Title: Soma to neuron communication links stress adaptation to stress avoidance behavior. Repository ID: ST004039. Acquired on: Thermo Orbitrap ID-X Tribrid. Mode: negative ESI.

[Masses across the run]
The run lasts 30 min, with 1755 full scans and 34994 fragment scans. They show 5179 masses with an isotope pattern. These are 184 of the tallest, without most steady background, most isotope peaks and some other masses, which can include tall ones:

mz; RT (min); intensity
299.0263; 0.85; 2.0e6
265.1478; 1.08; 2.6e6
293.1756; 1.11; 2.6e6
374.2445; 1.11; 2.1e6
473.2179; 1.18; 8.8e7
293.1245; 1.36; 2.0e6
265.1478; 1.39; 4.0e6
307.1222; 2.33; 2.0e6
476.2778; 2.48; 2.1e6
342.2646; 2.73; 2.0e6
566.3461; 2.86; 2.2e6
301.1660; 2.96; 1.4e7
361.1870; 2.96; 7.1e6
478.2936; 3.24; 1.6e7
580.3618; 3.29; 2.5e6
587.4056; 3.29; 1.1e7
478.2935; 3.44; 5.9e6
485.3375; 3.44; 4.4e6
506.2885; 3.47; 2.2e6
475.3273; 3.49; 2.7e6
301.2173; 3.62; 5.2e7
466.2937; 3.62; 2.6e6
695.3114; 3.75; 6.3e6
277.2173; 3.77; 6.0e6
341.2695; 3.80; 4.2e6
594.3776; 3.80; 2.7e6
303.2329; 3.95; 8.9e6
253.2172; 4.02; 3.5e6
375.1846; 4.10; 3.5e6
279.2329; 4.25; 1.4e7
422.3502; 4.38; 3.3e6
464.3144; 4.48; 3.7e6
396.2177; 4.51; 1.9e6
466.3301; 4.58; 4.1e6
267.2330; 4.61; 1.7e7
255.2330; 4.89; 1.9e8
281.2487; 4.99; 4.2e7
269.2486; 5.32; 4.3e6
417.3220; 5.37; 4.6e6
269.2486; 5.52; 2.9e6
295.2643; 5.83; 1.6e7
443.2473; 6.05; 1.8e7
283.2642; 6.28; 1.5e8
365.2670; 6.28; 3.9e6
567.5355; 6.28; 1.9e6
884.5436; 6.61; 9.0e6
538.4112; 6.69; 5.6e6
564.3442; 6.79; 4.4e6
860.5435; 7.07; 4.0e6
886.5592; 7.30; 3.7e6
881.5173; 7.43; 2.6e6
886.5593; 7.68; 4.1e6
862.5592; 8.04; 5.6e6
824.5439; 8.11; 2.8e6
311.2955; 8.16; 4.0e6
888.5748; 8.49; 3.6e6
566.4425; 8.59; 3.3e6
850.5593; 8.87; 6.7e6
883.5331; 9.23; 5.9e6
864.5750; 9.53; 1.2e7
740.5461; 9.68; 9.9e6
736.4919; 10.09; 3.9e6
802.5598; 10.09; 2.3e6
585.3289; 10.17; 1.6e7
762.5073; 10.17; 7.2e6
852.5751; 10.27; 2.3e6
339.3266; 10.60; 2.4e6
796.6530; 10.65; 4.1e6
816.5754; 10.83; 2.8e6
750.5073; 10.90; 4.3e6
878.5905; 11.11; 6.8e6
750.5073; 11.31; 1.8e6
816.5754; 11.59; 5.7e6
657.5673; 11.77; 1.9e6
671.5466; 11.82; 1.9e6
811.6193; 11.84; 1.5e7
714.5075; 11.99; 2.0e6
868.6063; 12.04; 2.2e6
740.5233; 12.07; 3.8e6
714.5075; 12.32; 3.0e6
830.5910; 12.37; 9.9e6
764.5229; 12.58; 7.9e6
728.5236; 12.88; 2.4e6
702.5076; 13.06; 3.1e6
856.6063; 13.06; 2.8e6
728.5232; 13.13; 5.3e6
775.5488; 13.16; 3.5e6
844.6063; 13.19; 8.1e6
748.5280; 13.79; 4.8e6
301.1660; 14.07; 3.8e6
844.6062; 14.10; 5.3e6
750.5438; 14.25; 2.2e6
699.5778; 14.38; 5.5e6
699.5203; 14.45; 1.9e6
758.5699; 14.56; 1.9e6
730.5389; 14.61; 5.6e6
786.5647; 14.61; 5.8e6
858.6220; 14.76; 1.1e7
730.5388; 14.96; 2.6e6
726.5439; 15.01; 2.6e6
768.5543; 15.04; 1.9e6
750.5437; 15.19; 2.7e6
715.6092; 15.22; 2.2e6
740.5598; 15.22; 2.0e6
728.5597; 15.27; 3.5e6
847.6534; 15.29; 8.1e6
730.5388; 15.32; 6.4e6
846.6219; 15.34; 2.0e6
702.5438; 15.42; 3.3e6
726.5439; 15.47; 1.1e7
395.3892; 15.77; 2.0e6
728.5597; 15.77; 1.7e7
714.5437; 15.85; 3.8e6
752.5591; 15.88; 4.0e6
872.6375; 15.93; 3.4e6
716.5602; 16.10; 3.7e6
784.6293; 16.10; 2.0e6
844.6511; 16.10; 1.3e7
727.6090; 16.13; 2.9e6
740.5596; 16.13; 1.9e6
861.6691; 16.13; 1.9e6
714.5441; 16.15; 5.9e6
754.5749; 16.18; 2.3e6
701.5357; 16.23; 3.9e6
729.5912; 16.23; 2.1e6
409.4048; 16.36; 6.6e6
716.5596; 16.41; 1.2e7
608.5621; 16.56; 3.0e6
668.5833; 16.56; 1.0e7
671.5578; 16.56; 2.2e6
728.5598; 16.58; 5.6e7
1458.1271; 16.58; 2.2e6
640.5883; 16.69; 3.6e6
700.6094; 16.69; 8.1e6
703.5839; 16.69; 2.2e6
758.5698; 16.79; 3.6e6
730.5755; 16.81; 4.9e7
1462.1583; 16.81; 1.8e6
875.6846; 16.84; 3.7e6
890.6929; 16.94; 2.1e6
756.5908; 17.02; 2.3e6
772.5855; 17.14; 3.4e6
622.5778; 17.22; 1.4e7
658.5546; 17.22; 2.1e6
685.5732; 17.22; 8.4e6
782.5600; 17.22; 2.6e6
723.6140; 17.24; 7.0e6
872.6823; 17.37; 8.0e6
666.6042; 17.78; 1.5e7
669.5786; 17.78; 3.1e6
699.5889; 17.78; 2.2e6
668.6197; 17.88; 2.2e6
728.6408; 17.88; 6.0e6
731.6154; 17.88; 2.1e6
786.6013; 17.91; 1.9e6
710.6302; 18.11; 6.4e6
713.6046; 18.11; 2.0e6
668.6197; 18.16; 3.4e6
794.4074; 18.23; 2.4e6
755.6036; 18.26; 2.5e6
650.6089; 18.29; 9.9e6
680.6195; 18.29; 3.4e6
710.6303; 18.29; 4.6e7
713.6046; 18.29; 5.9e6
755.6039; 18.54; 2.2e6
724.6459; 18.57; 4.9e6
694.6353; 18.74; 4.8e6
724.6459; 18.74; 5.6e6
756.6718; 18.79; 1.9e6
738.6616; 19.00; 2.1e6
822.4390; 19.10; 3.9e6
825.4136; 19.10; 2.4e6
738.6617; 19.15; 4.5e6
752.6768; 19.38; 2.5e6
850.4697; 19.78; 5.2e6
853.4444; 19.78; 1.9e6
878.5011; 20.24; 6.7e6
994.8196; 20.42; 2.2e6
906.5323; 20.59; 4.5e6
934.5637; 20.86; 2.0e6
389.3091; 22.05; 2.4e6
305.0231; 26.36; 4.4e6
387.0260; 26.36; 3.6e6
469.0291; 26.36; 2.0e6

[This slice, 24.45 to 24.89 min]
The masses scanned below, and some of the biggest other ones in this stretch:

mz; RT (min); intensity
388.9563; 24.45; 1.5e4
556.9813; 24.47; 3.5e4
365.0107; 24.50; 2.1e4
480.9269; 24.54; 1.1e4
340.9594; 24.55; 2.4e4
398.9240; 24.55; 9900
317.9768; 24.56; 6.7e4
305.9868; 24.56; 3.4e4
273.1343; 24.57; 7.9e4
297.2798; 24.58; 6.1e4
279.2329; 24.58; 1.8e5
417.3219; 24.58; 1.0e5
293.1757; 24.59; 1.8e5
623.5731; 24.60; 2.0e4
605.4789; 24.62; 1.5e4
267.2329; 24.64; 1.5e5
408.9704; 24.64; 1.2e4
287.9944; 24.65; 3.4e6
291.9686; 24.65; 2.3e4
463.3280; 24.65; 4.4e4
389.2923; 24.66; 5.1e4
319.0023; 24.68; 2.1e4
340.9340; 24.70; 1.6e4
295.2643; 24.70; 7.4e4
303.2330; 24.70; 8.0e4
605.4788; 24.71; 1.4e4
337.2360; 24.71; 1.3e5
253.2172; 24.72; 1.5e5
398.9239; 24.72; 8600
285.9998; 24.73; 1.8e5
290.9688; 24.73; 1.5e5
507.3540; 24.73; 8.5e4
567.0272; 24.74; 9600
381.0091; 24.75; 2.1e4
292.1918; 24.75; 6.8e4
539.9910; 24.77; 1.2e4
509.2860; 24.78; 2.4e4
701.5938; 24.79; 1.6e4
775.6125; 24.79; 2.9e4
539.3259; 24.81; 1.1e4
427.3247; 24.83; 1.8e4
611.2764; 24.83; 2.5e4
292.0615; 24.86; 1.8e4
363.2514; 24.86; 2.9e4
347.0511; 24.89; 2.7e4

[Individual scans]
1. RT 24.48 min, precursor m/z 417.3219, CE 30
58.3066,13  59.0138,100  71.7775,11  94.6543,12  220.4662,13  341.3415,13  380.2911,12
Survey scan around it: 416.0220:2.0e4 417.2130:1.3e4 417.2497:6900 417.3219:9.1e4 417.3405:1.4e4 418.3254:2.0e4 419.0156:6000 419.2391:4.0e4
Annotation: The ion is C23H45O6-.
Peaks:
  59.0138 C2H3O2-

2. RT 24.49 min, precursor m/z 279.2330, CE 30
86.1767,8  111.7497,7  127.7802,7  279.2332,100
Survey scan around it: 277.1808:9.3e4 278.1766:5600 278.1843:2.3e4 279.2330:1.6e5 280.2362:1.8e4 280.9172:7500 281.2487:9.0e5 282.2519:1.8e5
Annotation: The ion is C18H31O2-. This scan alone may not settle the call.

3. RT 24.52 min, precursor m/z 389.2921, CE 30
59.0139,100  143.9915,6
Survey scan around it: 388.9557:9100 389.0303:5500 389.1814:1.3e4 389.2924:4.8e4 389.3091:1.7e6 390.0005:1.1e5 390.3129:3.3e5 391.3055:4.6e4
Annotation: The ion is C21H41O6-. This scan alone may not settle the call. The spectrum may be mixed.
Peaks:
  59.0139 C2H3O2-

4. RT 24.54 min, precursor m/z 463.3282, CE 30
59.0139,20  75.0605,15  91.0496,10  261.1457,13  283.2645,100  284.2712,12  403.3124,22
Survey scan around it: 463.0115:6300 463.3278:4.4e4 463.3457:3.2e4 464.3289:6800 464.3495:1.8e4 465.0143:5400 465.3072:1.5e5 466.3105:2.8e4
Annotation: Ion formula probably C24H47O8-. This ion alone may not settle the call.
Peaks:
  59.0139 C2H3O2-
  283.2645 C18H35O2-

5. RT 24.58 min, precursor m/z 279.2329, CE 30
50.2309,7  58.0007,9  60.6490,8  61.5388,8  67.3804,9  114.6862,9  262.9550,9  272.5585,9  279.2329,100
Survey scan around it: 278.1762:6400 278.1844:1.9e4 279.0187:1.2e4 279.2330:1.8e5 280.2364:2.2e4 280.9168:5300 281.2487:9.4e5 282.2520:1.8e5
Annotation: The ion is C18H31O2-. This scan alone may not settle the call.

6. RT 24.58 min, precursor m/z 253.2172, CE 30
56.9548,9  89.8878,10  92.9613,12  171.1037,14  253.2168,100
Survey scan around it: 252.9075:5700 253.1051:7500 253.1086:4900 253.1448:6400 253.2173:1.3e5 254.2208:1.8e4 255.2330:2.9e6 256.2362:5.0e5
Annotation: The ion is C16H29O2-. This scan alone may not settle the call.

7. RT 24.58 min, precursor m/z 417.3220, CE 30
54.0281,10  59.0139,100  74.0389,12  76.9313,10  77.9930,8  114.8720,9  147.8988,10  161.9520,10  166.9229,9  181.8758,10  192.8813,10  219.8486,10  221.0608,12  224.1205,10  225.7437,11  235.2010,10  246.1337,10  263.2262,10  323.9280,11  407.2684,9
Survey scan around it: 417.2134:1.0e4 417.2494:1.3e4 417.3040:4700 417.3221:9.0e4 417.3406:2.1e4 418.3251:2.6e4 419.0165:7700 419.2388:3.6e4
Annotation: The ion is C23H45O6-. This scan alone may not settle the call.
Peaks:
  59.0139 C2H3O2-

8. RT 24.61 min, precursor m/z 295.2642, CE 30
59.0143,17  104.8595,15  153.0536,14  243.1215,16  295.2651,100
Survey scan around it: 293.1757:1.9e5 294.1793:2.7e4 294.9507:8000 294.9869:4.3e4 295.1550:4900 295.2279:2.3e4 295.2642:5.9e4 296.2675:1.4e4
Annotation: Ion formula probably C19H35O2-. This scan alone may not settle the call. The spectrum may be mixed.

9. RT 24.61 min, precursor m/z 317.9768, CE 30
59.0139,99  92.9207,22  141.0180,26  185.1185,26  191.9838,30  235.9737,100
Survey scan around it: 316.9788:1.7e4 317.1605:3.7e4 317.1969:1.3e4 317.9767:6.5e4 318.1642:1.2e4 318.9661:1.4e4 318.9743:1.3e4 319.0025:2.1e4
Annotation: Likely salt cluster ion: C6H11NO8PNaK-. This scan alone may not settle the call.

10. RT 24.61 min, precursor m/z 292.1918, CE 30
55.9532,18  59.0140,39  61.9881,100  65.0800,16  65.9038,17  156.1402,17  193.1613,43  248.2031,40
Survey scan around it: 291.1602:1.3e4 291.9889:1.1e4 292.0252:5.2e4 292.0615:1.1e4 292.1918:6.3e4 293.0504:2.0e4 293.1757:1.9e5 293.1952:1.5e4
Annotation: Ion formula probably C17H26NO3-. This ion alone may not settle the call. The spectrum may be mixed.
Peaks:
  59.0140 C2H3O2-
  156.1402 C9H18NO-

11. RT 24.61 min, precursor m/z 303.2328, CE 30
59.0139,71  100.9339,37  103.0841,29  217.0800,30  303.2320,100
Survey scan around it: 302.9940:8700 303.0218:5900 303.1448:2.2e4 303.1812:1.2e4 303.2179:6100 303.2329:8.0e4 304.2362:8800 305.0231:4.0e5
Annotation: The ion is C20H31O2-. This scan alone may not settle the call.

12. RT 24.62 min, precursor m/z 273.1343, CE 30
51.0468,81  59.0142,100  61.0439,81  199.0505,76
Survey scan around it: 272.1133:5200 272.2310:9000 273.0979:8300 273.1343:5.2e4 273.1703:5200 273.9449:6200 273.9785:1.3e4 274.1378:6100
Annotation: Ion formula probably C13H21O6-. This scan alone may not settle the call. Some main peaks are unassigned, so the spectrum may be mixed.

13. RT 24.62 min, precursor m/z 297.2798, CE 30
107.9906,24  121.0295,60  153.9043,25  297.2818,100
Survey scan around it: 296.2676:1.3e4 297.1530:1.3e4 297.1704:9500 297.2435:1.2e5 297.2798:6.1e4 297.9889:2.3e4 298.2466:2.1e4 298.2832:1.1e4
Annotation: The ion is C19H37O2-. The spectrum may be mixed.

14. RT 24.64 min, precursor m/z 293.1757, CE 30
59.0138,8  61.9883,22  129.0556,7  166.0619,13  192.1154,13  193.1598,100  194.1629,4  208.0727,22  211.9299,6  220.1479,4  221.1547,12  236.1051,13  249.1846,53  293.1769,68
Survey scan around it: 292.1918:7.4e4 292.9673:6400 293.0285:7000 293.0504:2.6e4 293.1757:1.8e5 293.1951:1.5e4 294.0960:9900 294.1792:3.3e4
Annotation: The ion is C17H25O4-. This scan alone may not settle the call.
Peaks:
  59.0138 C2H3O2-
  129.0556 C6H9O3-
  192.1154 C12H16O2-•
  193.1598 C13H21O-
  221.1547 C14H21O2-
  236.1051 C13H16O4-•
  293.1769 C17H25O4- precursor

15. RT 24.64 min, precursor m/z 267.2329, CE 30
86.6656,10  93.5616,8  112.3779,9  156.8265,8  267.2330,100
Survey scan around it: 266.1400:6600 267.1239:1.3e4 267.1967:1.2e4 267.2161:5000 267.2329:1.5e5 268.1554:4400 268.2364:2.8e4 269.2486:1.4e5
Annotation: Ion formula probably C17H31O2-. This scan alone may not settle the call.

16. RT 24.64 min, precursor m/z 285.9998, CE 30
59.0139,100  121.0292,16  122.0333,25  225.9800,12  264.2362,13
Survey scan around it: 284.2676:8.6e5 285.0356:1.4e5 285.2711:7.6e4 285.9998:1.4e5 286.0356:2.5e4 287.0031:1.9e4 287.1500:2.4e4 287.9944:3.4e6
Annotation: Precursor loses C2H4O2 to 225.9800. Formula candidates: C7H10Cl2N3O5-, score 0.16.

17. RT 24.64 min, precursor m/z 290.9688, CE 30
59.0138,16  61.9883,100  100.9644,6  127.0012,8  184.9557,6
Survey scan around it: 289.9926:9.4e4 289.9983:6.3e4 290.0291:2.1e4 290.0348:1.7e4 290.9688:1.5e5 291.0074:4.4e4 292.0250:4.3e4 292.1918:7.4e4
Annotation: Formula candidates: C8H5Cl2N4O4-, score 0.26.

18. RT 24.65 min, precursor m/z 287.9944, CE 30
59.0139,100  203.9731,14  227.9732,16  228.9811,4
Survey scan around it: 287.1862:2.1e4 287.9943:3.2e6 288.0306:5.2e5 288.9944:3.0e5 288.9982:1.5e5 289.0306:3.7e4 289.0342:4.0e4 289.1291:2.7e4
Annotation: Precursor loses C2H4O2 to 227.9732. Formula candidates: C8H8N3O5P2-, score 0.68; C6H11NO8PS-, score 0.25. The first would be C8H9N3O5P2 as [M-H]-. If C8H8N3O5P2-: fragment formulas: 227.9732 C6H4N3O3P2-, 203.9731 C4H4N3O3P2-, 59.0139 C2H3O2-.

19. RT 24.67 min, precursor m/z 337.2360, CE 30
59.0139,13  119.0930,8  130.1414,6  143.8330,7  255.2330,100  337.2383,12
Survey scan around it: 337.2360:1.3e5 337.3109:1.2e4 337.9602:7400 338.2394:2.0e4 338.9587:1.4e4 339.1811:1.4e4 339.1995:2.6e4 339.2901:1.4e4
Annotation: Ion formula probably C18H34NaO4-. This ion alone may not settle the call.
Peaks:
  59.0139 C2H3O2-
  255.2330 C16H31O2-
  337.2383 C18H34NaO4- precursor

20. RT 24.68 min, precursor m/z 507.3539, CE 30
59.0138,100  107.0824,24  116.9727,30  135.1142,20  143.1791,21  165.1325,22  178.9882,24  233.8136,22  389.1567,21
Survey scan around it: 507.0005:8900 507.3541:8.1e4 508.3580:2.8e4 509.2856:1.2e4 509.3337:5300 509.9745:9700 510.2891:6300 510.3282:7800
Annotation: Unassigned.

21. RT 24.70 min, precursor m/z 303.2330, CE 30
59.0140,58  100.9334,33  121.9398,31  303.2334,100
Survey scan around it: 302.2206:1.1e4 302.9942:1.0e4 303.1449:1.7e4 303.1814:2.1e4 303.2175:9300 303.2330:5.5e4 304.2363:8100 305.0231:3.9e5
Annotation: The ion is C20H31O2-. This scan alone may not settle the call. The spectrum may be mixed.

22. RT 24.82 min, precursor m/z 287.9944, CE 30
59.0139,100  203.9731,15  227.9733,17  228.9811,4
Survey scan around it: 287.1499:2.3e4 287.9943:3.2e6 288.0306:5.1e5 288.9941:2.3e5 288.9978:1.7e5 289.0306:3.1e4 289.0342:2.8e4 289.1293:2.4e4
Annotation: Precursor loses C2H4O2 to 227.9733. Formula candidates: C8H8N3O5P2-, score 0.64; C6H11NO8PS-, score 0.28. The first would be C8H9N3O5P2 as [M-H]-. If C8H8N3O5P2-: assigned product ions: 227.9733 C6H4N3O3P2-, 203.9731 C4H4N3O3P2-, 59.0139 C2H3O2-.

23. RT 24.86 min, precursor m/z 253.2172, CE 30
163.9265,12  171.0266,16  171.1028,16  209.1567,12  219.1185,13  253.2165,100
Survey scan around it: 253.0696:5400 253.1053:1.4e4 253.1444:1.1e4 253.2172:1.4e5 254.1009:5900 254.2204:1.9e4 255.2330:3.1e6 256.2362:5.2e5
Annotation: Ion formula probably C16H29O2-. This scan alone may not settle the call.

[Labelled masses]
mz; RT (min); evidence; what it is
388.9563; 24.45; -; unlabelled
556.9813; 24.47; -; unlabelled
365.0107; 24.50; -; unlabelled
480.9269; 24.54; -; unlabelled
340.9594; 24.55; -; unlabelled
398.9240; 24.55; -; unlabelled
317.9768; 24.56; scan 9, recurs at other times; probably a salt cluster ion (perhaps background, or a peak's tail)
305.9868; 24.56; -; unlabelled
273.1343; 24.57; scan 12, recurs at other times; tentatively C13H21O6- (the spectrum may be mixed) (perhaps background, or a peak's tail)
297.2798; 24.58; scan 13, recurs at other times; probably C19H37O2- (the spectrum may be mixed) (perhaps background, or a peak's tail)
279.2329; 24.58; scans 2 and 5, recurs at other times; probably C18H31O2- (perhaps background, or a peak's tail)
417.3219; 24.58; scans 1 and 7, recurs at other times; C23H45O6- (perhaps background, or a peak's tail)
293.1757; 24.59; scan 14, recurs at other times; probably C17H25O4- (perhaps background, or a peak's tail)
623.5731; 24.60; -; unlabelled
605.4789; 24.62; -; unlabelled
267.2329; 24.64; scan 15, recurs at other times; tentatively C17H31O2- (perhaps background, or a peak's tail)
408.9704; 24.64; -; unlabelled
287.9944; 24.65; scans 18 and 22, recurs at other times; unlabelled (perhaps background, or a peak's tail)
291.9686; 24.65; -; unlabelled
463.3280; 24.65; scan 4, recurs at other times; tentatively C24H47O8- (perhaps background, or a peak's tail)
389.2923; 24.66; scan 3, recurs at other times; probably C21H41O6- (the spectrum may be mixed) (perhaps background, or a peak's tail)
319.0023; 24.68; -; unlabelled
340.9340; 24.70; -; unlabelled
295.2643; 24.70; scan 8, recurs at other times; tentatively C19H35O2- (the spectrum may be mixed) (perhaps background, or a peak's tail)
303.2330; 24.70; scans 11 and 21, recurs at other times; probably C20H31O2- (perhaps background, or a peak's tail)
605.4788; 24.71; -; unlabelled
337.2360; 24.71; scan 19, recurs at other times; tentatively C18H34NaO4- (perhaps background, or a peak's tail)
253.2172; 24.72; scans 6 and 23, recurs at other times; probably C16H29O2- (perhaps background, or a peak's tail)
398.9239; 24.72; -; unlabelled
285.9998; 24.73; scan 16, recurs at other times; unlabelled (perhaps background, or a peak's tail)
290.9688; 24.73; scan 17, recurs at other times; unlabelled (perhaps background, or a peak's tail)
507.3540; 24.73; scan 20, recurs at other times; unlabelled (perhaps background, or a peak's tail)
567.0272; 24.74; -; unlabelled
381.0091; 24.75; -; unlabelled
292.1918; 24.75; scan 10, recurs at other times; tentatively C17H26NO3- (the spectrum may be mixed) (perhaps background, or a peak's tail)
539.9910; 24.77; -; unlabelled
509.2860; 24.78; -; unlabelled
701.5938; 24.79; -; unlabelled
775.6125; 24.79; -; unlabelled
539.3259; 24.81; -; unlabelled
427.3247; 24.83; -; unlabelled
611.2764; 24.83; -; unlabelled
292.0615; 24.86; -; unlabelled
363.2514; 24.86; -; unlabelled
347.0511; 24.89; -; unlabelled